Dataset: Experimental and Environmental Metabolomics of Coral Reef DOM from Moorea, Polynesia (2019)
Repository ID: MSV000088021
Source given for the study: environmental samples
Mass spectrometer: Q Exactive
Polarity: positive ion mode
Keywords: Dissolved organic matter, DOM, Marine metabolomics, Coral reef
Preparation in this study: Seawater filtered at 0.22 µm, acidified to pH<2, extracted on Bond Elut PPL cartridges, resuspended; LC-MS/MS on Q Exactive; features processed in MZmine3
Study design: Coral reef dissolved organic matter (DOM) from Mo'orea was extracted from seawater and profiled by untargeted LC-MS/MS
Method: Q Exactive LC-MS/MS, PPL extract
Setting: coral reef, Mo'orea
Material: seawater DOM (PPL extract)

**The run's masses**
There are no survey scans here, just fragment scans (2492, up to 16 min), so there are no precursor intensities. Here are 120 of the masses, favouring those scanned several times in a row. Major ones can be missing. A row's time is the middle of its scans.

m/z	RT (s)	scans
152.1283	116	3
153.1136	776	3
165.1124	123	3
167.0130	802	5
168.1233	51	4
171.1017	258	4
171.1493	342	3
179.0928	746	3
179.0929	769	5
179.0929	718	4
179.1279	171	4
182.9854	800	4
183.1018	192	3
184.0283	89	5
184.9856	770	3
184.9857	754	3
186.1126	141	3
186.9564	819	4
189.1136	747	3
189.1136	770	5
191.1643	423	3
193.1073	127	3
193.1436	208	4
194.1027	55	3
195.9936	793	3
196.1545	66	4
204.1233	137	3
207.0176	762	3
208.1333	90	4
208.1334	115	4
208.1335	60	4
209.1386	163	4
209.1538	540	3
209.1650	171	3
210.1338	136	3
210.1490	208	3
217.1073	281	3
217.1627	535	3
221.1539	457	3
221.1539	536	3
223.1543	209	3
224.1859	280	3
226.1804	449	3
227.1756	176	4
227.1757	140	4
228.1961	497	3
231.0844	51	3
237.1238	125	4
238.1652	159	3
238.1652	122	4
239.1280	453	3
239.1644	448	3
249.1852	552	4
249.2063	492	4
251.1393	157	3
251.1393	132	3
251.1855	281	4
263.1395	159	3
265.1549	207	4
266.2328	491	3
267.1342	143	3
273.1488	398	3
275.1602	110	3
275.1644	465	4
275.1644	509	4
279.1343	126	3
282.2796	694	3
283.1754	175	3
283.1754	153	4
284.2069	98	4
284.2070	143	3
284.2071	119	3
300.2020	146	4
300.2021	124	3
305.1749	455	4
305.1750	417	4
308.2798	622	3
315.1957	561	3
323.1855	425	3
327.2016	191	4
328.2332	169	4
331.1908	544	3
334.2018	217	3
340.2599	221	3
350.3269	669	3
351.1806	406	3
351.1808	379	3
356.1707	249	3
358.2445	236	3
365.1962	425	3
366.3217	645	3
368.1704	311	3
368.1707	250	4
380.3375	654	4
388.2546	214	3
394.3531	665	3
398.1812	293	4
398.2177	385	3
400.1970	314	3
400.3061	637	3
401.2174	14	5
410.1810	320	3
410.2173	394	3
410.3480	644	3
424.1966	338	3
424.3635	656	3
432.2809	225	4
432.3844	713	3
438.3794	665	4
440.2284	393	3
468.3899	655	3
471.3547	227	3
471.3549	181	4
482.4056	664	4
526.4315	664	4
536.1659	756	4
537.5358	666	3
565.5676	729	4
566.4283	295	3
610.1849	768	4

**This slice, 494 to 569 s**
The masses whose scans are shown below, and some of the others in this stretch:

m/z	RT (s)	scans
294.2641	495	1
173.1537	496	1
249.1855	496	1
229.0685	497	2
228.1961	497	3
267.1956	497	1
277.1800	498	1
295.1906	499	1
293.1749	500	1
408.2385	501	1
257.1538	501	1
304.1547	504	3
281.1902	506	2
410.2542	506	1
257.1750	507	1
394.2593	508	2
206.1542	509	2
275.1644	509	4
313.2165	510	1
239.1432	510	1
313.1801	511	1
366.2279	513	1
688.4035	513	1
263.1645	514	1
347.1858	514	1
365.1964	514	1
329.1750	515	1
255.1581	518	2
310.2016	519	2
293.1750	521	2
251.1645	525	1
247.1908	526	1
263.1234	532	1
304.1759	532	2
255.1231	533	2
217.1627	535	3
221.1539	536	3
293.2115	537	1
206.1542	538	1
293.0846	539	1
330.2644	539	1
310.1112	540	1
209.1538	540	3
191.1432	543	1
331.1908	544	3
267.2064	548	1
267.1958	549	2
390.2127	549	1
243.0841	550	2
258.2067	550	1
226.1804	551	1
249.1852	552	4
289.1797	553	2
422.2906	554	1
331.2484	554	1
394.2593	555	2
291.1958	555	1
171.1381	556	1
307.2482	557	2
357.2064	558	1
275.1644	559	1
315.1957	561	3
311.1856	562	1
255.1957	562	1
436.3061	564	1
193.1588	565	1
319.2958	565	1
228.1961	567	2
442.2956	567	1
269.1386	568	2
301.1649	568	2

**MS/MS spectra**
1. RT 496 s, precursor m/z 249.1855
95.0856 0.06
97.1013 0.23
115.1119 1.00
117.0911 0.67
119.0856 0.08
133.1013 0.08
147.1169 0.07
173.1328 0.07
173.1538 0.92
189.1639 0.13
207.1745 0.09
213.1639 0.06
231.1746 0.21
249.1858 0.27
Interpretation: The ion is C16H25O2+. Confidence 0.98.
Fragment ions: 95.0856 C7H11+ | 97.1013 C7H13+ | 115.1119 C7H15O+ | 117.0911 C6H13O2+ | 119.0856 C9H11+ | 147.1169 C11H15+ | 173.1328 C13H17+ loss of C3H8O2 | 173.1538 C10H21O2+ loss of C6H4 | 189.1639 C14H21+ loss of C2H4O2 | 207.1745 C14H23O+ loss of C2H2O | 213.1639 C16H21+ loss of 2 H2O | 231.1746 C16H23O+ loss of H2O | 249.1858 C16H25O2+ (precursor)

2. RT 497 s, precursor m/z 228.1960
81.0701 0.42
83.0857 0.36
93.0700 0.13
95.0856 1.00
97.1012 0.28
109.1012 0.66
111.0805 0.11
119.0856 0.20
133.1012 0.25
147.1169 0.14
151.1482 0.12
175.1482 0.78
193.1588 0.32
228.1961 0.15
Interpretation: The ion is C13H26NO2+. Confidence 1.00. Class: Fatty Acyls.
Fragment ions: 81.0701 C6H9+ | 83.0857 C6H11+ | 93.0700 C7H9+ | 95.0856 C7H11+ | 97.1012 C7H13+ | 109.1012 C8H13+ | 111.0805 C7H11O+ | 119.0856 C9H11+ | 147.1169 C11H15+ | 151.1482 C11H19+ loss of C2H7NO2 | 175.1482 C13H19+ loss of 2 H2O + NH3 | 193.1588 C13H21O+ loss of H2O + NH3 | 228.1961 C13H26NO2+ (precursor)

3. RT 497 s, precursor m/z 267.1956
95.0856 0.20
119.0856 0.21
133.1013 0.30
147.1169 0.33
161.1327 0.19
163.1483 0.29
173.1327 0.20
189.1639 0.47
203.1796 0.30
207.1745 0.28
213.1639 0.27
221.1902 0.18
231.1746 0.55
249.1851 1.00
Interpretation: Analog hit: 12,15-dihydroxy-7-methyl-8-oxabicyclo[11.3.0]hexadeca-2,10-dien-9-one | CC1CCCC=CC2CC(O)CC2C(O)C=CC(=O)O1 | [M+H-H2O]+ | delta +4.0313 | +H4. That gives C16H27O3+. The scaffold is a hypothesis.
Fragment ions: 95.0856 C7H11+ | 119.0856 C9H11+ | 147.1169 C11H15+ | 161.1327 C12H17+ | 163.1483 C12H19+ | 173.1327 C13H17+ | 189.1639 C14H21+ loss of C2H6O3 | 203.1796 C15H23+ loss of CH2O2 + H2O | 207.1745 C14H23O+ loss of C2H4O2 | 213.1639 C16H21+ loss of 3 H2O | 221.1902 C15H25O+ loss of CH2O2 | 231.1746 C16H23O+ loss of 2 H2O | 249.1851 C16H25O2+ loss of H2O

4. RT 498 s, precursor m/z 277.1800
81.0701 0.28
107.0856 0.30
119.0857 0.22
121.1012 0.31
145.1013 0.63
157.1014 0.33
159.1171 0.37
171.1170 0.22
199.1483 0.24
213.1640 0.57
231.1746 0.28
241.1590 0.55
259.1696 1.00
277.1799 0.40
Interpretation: The ion is C17H25O3+. Confidence 1.00.
Fragment ions: 81.0701 C6H9+ | 107.0856 C8H11+ | 119.0857 C9H11+ | 157.1014 C12H13+ | 159.1171 C12H15+ | 171.1170 C13H15+ | 199.1483 C15H19+ loss of C2H6O3 | 213.1640 C16H21+ loss of CH2O2 + H2O | 231.1746 C16H23O+ loss of CH2O2 | 241.1590 C17H21O+ loss of 2 H2O | 259.1696 C17H23O2+ loss of H2O | 277.1799 C17H25O3+ (precursor)

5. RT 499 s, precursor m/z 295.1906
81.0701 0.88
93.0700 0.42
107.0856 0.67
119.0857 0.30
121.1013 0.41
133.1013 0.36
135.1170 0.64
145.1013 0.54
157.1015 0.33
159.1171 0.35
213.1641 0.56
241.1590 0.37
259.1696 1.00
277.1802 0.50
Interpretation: Likely formula C17H26O4 ([M+H]+, ion C17H27O4+). Confidence 0.82.
Fragment ions: 81.0701 C6H9+ | 93.0700 C7H9+ | 107.0856 C8H11+ | 119.0857 C9H11+ | 135.1170 C10H15+ | 157.1015 C12H13+ | 159.1171 C12H15+ | 213.1641 C16H21+ | 241.1590 C17H21O+ loss of 3 H2O | 259.1696 C17H23O2+ loss of 2 H2O | 277.1802 C17H25O3+ loss of H2O

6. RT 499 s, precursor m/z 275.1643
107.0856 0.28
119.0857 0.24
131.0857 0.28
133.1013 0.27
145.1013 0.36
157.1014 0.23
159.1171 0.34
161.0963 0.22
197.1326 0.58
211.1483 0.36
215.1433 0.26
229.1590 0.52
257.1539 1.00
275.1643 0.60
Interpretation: Level 3: related to the [M+H]+ ion of parthenolide, C=C1C(=O)OC2C1CCC(C)=CCCC1(C)OC21, with +C2H2 (+26.0157 Da). Likely C17H22O3, observed as [M+H]+. Probably C2H2 more (two carbons and a double bond); the site is not known. The link is tentative.
Fragment ions: 107.0856 C8H11+ | 119.0857 C9H11+ | 131.0857 C10H11+ | 157.1014 C12H13+ | 159.1171 C12H15+ | 161.0963 C11H13O+ | 197.1326 C15H17+ loss of C2H6O3 | 211.1483 C16H19+ loss of CH2O2 + H2O | 215.1433 C15H19O+ loss of C2H4O2 | 229.1590 C16H21O+ loss of CH2O2 | 257.1539 C17H21O2+ loss of H2O | 275.1643 C17H23O3+ (precursor)

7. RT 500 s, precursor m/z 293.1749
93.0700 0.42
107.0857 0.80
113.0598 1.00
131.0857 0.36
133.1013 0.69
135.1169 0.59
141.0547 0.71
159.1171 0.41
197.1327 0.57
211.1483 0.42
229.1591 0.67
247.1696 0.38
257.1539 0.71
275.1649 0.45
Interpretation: The ion is C17H25O4+. Confidence 1.00.
Fragment ions: 93.0700 C7H9+ | 107.0857 C8H11+ | 113.0598 C6H9O2+ | 131.0857 C10H11+ | 135.1169 C10H15+ | 141.0547 C7H9O3+ | 159.1171 C12H15+ | 197.1327 C15H17+ | 211.1483 C16H19+ | 229.1591 C16H21O+ loss of CH2O2 + H2O | 247.1696 C16H23O2+ loss of CH2O2 | 257.1539 C17H21O2+ loss of 2 H2O | 275.1649 C17H23O3+ loss of H2O

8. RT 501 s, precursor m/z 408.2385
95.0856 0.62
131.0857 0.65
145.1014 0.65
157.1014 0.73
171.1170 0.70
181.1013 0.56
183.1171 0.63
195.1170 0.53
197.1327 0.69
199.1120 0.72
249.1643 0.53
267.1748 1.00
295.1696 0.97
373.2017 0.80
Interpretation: Likely formula C22H30O6 ([M+NH4]+, ion C22H34NO6+). Confidence 0.99.
Fragment ions: 95.0856 C7H11+ | 131.0857 C10H11+ | 157.1014 C12H13+ | 171.1170 C13H15+ | 181.1013 C14H13+ | 183.1171 C14H15+ | 195.1170 C15H15+ | 197.1327 C15H17+ | 199.1120 C14H15O+ | 249.1643 C19H21+ | 267.1748 C19H23O+ | 295.1696 C20H23O2+ | 373.2017 C22H29O5+ loss of H2O + NH3

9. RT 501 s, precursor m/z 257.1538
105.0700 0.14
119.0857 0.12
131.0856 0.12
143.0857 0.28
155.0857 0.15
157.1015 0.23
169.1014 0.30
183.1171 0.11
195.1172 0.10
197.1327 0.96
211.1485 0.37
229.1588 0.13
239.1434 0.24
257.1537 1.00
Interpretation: The ion is C17H21O2+. Confidence 1.00.
Fragment ions: 105.0700 C8H9+ | 119.0857 C9H11+ | 131.0856 C10H11+ | 143.0857 C11H11+ | 155.0857 C12H11+ | 157.1015 C12H13+ | 169.1014 C13H13+ loss of C4H8O2 | 183.1171 C14H15+ loss of C3H6O2 | 195.1172 C15H15+ loss of C2H6O2 | 197.1327 C15H17+ loss of C2H4O2 | 211.1485 C16H19+ loss of CH2O2 | 229.1588 C16H21O+ loss of CO | 239.1434 C17H19O+ loss of H2O | 257.1537 C17H21O2+ (precursor)

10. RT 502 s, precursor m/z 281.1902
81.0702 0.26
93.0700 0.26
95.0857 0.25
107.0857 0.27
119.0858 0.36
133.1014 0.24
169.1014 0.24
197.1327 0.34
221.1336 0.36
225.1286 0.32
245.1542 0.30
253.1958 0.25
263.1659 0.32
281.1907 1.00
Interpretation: The ion is C20H25O+. Confidence 1.00.
Fragment ions: 81.0702 C6H9+ | 93.0700 C7H9+ | 95.0857 C7H11+ | 107.0857 C8H11+ | 119.0858 C9H11+ | 169.1014 C13H13+ | 197.1327 C15H17+ loss of C5H8O | 221.1336 C17H17+ loss of C3H8O | 225.1286 C16H17O+ loss of C4H8 | 253.1958 C19H25+ loss of CO | 281.1907 C20H25O+ (precursor)

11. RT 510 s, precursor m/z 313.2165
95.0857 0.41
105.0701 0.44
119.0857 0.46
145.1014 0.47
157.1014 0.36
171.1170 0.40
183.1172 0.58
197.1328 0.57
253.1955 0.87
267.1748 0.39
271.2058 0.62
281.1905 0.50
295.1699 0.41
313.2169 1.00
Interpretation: The ion is C21H29O2+. Confidence 1.00.
Fragment ions: 95.0857 C7H11+ | 105.0701 C8H9+ | 119.0857 C9H11+ | 157.1014 C12H13+ | 171.1170 C13H15+ | 183.1172 C14H15+ | 197.1328 C15H17+ | 253.1955 C19H25+ loss of C2H4O2 | 267.1748 C19H23O+ loss of C2H6O | 271.2058 C19H27O+ loss of C2H2O | 281.1905 C20H25O+ loss of CH4O | 313.2169 C21H29O2+ (precursor)

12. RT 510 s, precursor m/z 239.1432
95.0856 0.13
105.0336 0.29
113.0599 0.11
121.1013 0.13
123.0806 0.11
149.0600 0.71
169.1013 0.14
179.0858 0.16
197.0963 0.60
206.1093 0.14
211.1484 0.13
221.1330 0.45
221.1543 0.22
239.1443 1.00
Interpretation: The ion is C17H19O+. Confidence 0.92.
Fragment ions: 95.0856 C7H11+ | 105.0336 C7H5O+ | 123.0806 C8H11O+ | 169.1013 C13H13+ loss of C4H6O | 179.0858 C14H11+ loss of C3H8O | 197.0963 C14H13O+ loss of C3H6 | 206.1093 C16H14+• | 211.1484 C16H19+ loss of CO | 221.1330 C17H17+ loss of H2O | 239.1443 C17H19O+ (precursor)

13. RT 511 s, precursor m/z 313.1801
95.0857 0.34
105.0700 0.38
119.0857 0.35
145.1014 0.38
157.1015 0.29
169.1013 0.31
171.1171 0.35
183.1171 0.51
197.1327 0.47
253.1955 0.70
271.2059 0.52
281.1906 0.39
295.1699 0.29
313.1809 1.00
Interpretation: The ion is C20H25O3+. Confidence 1.00.
Fragment ions: 95.0857 C7H11+ | 105.0700 C8H9+ | 119.0857 C9H11+ | 157.1015 C12H13+ | 169.1013 C13H13+ | 171.1171 C13H15+ | 183.1171 C14H15+ | 197.1327 C15H17+ | 295.1699 C20H23O2+ loss of H2O | 313.1809 C20H25O3+ (precursor)

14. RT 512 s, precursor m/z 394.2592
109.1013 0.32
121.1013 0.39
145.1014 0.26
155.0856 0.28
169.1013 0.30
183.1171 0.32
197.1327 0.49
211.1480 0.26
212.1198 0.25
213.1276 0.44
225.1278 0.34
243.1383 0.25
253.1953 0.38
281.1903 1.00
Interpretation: Likely formula C22H32O5 ([M+NH4]+, ion C22H36NO5+). Confidence 0.83.
Fragment ions: 109.1013 C8H13+ | 155.0856 C12H11+ | 169.1013 C13H13+ | 183.1171 C14H15+ | 197.1327 C15H17+ | 211.1480 C16H19+ | 212.1198 C15H16O+• | 213.1276 C15H17O+ | 253.1953 C19H25+ | 281.1903 C20H25O+

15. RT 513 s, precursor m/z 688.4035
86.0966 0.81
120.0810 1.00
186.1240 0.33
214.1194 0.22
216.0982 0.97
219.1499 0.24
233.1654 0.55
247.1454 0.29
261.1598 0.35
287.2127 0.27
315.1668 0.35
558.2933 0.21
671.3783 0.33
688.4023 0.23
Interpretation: Likely formula C34H53N7O8 ([M+H]+, ion C34H54N7O8+). Confidence 1.00. Class: Carboxylic acids and derivatives.
Fragment ions: 86.0966 C5H12N+ | 120.0810 C8H10N+ | 186.1240 C8H16N3O2+ | 214.1194 C9H16N3O3+ | 216.0982 C8H14N3O4+ | 219.1499 C13H19N2O+ | 233.1654 C14H21N2O+ | 247.1454 C14H19N2O2+ | 261.1598 C15H21N2O2+ | 287.2127 C18H27N2O+ | 315.1668 C13H23N4O5+ | 558.2933 C28H40N5O7+ | 671.3783 C34H51N6O8+ loss of NH3 | 688.4023 C34H54N7O8+ (precursor)

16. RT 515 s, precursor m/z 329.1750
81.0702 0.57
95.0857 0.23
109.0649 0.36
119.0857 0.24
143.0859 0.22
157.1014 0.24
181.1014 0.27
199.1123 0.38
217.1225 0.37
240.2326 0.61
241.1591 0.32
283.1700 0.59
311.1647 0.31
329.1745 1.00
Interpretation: The ion is C20H25O4+. Confidence 1.00.
Fragment ions: 81.0702 C6H9+ | 95.0857 C7H11+ | 109.0649 C7H9O+ | 119.0857 C9H11+ | 143.0859 C11H11+ | 157.1014 C12H13+ | 181.1014 C14H13+ | 199.1123 C14H15O+ | 217.1225 C14H17O2+ | 241.1591 C17H21O+ loss of C3H4O3 | 283.1700 C19H23O2+ loss of CH2O2 | 311.1647 C20H23O3+ loss of H2O | 329.1745 C20H25O4+ (precursor)

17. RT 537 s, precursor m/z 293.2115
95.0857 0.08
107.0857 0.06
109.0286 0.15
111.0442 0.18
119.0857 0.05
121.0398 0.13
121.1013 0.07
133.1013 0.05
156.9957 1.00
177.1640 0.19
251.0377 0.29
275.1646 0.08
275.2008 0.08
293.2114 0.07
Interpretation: The ion is C18H29O3+. Some main peaks are unassigned, so the spectrum may be mixed.

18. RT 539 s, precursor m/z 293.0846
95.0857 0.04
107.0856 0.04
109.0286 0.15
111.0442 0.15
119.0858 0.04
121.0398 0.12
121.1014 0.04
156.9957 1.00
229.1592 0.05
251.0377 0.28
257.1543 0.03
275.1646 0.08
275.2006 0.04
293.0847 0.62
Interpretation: Tentatively 4-((4-Isopropoxyphenyl)sulfonyl)phenol, CC(C)Oc1ccc(S(=O)(=O)c2ccc(O)cc2)cc1 (C15H16O4S, [M+H]+). Confidence 0.52. Class: Benzene and substituted derivatives.
Fragment ions: 109.0286 C6H5O2+ | 111.0442 C6H7O2+ | 119.0858 C9H11+ | 156.9957 C6H5O3S+ | 251.0377 C12H11O4S+ loss of C3H6 | 293.0847 C15H17O4S+ (precursor)
Possible structures for C15H16O4S [M+H]+ (probability): 52% 4-((4-Isopropoxyphenyl)sulfonyl)phenol, CC(C)Oc1ccc(S(=O)(=O)c2ccc(O)cc2)cc1 | 48% not listed

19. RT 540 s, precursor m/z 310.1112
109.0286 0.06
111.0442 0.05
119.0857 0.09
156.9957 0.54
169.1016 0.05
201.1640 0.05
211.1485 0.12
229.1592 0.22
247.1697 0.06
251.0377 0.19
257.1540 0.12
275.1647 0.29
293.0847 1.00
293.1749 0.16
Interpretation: Appears at about the same time as scan 18, and the two masses fit one molecule, C15H16O4S, as [M+H]+ there and [M+NH4]+ here. Tentatively 4-((4-Isopropoxyphenyl)sulfonyl)phenol, CC(C)Oc1ccc(S(=O)(=O)c2ccc(O)cc2)cc1 or a related isomer (C15H16O4S, [M+NH4]+). Confidence 0.69. Class: Benzene and substituted derivatives.
Fragment ions: 109.0286 C6H5O2+ | 111.0442 C6H7O2+ | 119.0857 C9H11+ | 156.9957 C6H5O3S+ | 169.1016 C13H13+ | 251.0377 C12H11O4S+ loss of C3H9N | 293.0847 C15H17O4S+ loss of NH3

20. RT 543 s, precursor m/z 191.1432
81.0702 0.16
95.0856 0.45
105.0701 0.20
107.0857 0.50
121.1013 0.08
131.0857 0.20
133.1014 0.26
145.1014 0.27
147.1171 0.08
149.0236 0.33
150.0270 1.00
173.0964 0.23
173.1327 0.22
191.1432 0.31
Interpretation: The ion is C13H19O+. Confidence 1.00.
Fragment ions: 81.0702 C6H9+ | 95.0856 C7H11+ loss of C6H8O | 105.0701 C8H9+ loss of C5H10O | 107.0857 C8H11+ loss of C5H8O | 131.0857 C10H11+ loss of C3H8O | 147.1171 C11H15+ loss of C2H4O | 173.1327 C13H17+ loss of H2O | 191.1432 C13H19O+ (precursor)

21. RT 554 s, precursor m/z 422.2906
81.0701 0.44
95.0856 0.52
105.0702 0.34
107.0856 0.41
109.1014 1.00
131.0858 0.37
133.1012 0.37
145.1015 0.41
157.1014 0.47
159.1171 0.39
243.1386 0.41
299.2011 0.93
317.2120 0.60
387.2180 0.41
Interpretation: Ion formula probably C24H40NO5+. Confidence 0.87.
Fragment ions: 81.0701 C6H9+ | 95.0856 C7H11+ | 105.0702 C8H9+ | 107.0856 C8H11+ | 109.1014 C8H13+ | 131.0858 C10H11+ | 157.1014 C12H13+ | 159.1171 C12H15+ | 317.2120 C20H29O3+

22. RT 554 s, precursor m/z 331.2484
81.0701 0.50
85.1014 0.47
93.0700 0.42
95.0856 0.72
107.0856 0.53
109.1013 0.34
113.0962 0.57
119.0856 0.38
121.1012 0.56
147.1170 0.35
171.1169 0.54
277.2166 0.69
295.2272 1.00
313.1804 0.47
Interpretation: Likely formula C18H34O5 ([M+H]+, ion C18H35O5+). Confidence 0.93.
Fragment ions: 81.0701 C6H9+ | 85.1014 C6H13+ | 93.0700 C7H9+ | 95.0856 C7H11+ | 107.0856 C8H11+ | 109.1013 C8H13+ | 113.0962 C7H13O+ | 119.0856 C9H11+ | 147.1170 C11H15+ | 171.1169 C13H15+ | 277.2166 C18H29O2+ loss of 3 H2O | 295.2272 C18H31O3+ loss of 2 H2O

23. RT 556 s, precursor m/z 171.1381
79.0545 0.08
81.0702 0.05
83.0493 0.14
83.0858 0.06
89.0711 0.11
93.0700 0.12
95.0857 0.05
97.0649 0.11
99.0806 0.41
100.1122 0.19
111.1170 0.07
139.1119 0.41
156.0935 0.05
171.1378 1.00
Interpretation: Likely formula C10H18O2 ([M+H]+, ion C10H19O2+). Confidence 0.96.
Fragment ions: 79.0545 C6H7+ | 81.0702 C6H9+ loss of C4H10O2 | 83.0493 C5H7O+ loss of C5H12O | 83.0858 C6H11+ loss of C4H8O2 | 93.0700 C7H9+ | 95.0857 C7H11+ loss of C3H8O2 | 97.0649 C6H9O+ loss of C4H10O | 99.0806 C6H11O+ loss of C4H8O | 111.1170 C8H15+ loss of C2H4O2 | 139.1119 C9H15O+ loss of CH4O | 171.1378 C10H19O2+ (precursor)

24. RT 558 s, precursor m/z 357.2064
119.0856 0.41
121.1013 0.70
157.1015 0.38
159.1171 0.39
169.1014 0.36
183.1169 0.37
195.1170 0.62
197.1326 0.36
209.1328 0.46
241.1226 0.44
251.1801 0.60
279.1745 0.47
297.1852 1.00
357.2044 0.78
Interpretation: The ion is C22H29O4+. Confidence 1.00.
Fragment ions: 119.0856 C9H11+ | 157.1015 C12H13+ | 159.1171 C12H15+ | 169.1014 C13H13+ | 183.1169 C14H15+ | 195.1170 C15H15+ | 197.1326 C15H17+ | 209.1328 C16H17+ | 241.1226 C16H17O2+ | 251.1801 C19H23+ | 279.1745 C20H23O+ loss of C2H6O3 | 297.1852 C20H25O2+ loss of C2H4O2 | 357.2044 C22H29O4+ (precursor)

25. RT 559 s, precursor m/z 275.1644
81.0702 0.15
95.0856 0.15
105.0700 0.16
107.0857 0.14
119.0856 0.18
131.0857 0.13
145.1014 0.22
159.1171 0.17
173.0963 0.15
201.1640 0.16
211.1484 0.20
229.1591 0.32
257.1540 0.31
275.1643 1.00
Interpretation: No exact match. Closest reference: parthenolide, C=C1C(=O)OC2C1CCC(C)=CCCC1(C)OC21 ([M+H]+ 249.1485), shifted by +26.0157 (+C2H2). Formula C17H22O3, [M+H]+. Suggests C2H2 more (two carbons and a double bond). The scaffold is a hypothesis.
Fragment ions: 81.0702 C6H9+ | 95.0856 C7H11+ | 105.0700 C8H9+ | 107.0857 C8H11+ | 119.0856 C9H11+ | 131.0857 C10H11+ | 159.1171 C12H15+ | 173.0963 C12H13O+ | 201.1640 C15H21+ loss of C2H2O3 | 211.1484 C16H19+ loss of CH2O2 + H2O | 229.1591 C16H21O+ loss of CH2O2 | 257.1540 C17H21O2+ loss of H2O | 275.1643 C17H23O3+ (precursor)

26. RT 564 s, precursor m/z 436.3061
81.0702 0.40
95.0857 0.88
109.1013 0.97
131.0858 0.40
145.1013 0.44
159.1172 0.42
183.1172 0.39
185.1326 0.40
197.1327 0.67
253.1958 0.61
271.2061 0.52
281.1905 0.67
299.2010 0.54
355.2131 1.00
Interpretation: Ion formula probably C25H42NO5+. Confidence 0.89.
Fragment ions: 81.0702 C6H9+ | 95.0857 C7H11+ | 109.1013 C8H13+ | 131.0858 C10H11+ | 159.1172 C12H15+ | 183.1172 C14H15+ | 185.1326 C14H17+ | 197.1327 C15H17+ | 271.2061 C19H27O+

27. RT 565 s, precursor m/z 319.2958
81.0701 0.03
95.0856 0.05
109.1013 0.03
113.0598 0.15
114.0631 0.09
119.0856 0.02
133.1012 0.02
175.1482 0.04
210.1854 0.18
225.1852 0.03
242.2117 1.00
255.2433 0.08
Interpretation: The ion is C17H39N2O3+. Another ion of the same compound would help confirm this. Confidence 0.92.
Fragment ions: 95.0856 C7H11+ | 113.0598 C6H9O2+ | 175.1482 C13H19+ | 242.2117 C14H28NO2+ | 255.2433 C15H31N2O+

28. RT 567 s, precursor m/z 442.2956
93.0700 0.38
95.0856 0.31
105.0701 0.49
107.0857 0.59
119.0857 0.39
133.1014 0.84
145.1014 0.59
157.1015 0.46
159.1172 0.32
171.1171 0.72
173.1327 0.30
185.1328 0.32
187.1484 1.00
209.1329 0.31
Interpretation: The ion is C27H40NO4+. Confidence 0.95.
Fragment ions: 93.0700 C7H9+ | 95.0856 C7H11+ | 105.0701 C8H9+ | 107.0857 C8H11+ | 119.0857 C9H11+ | 157.1015 C12H13+ | 159.1172 C12H15+ | 171.1171 C13H15+ | 173.1327 C13H17+ | 185.1328 C14H17+ | 187.1484 C14H19+ | 209.1329 C16H17+

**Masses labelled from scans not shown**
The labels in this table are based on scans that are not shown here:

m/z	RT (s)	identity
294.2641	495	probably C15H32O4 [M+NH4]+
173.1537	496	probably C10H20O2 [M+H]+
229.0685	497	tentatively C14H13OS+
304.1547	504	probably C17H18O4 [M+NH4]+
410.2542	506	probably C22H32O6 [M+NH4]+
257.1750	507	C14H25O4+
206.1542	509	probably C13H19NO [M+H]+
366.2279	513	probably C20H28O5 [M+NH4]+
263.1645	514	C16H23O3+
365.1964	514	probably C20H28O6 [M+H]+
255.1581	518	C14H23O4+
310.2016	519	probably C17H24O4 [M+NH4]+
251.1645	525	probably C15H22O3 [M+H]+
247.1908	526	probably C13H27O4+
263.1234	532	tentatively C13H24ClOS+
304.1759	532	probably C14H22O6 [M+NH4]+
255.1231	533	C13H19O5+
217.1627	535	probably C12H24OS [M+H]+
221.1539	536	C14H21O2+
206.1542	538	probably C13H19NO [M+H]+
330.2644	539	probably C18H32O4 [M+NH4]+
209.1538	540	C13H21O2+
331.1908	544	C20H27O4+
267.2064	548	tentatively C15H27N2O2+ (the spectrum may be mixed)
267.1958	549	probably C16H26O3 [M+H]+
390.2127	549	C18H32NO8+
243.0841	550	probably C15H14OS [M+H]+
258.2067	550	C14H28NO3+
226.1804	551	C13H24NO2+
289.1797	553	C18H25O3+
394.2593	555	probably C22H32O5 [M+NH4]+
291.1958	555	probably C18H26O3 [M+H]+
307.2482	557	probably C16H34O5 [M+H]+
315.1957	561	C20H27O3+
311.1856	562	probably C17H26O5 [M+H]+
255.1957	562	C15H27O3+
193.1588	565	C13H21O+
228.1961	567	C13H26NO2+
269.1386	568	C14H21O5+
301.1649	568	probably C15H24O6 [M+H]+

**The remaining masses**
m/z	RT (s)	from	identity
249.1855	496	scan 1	C16H25O2+
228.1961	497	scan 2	C13H26NO2+
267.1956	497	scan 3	C16H27O3+
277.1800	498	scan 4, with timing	probably [M+H-H2O]+ of the molecule that gives 295.1906 (C17H26O4)
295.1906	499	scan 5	probably C17H26O4 [M+H]+
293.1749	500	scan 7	C17H25O4+
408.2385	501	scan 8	probably C22H30O6 [M+NH4]+
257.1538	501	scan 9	C17H21O2+
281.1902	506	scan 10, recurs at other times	C20H25O+ (perhaps background, or a peak's tail)
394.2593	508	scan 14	probably C22H32O5 [M+NH4]+
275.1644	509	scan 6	probably C17H22O3 [M+H]+
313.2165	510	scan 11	C21H29O2+
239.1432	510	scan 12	C17H19O+
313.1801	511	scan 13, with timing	probably [M+H-2H2O]+ of the molecule that gives 366.2279 (C20H28O5)
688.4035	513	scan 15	probably C34H53N7O8 [M+H]+
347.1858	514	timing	probably [M+H-H2O]+ of the molecule that gives 365.1964 (C20H28O6)
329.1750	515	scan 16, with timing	probably [M+H-2H2O]+ of the molecule that gives 365.1964 (C20H28O6)
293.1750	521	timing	probably [M+H]+ of the molecule that gives 310.2016 (C17H24O4)
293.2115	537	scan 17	probably C18H29O3+ (the spectrum may be mixed)
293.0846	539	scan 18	tentatively 4-((4-Isopropoxyphenyl)sulfonyl)phenol, C15H16O4S [M+H]+, usually a lab contaminant
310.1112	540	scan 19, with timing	probably [M+NH4]+ of the molecule that gives 293.0846 (tentatively 4-((4-Isopropoxyphenyl)sulfonyl)phenol), usually a lab contaminant
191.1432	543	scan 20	C13H19O+
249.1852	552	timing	probably [M+H-H2O]+ of the molecule that gives 267.1958 (C16H26O3)
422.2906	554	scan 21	tentatively C24H40NO5+
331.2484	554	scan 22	probably C18H34O5 [M+H]+
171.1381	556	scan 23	probably C10H18O2 [M+H]+
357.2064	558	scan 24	C22H29O4+
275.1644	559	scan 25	probably C17H22O3 [M+H]+
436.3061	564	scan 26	tentatively C25H42NO5+
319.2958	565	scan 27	probably C17H39N2O3+
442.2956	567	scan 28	C27H40NO4+

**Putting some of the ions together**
- At 499 s, 2 masses probably come from one molecule, C17H26O4: 295.1906 [M+H]+ and 277.1800 [M+H-H2O]+.
- At 513 s, 2 masses probably come from one molecule, C20H28O5: 366.2279 [M+NH4]+ and 313.1801 [M+H-2H2O]+.
- At 514 s, 3 masses probably come from one molecule, C20H28O6: 365.1964 [M+H]+, 347.1858 [M+H-H2O]+ and 329.1750 [M+H-2H2O]+.
- At 519 s, 2 masses probably come from one molecule, C17H24O4: 310.2016 [M+NH4]+ and 293.1750 [M+H]+.
- At 539 s, 2 masses probably come from one molecule, tentatively 4-((4-Isopropoxyphenyl)sulfonyl)phenol (C15H16O4S), usually a lab contaminant: 293.0846 [M+H]+ and 310.1112 [M+NH4]+.
- At 549 s, 2 masses probably come from one molecule, C16H26O3: 267.1958 [M+H]+ and 249.1852 [M+H-H2O]+.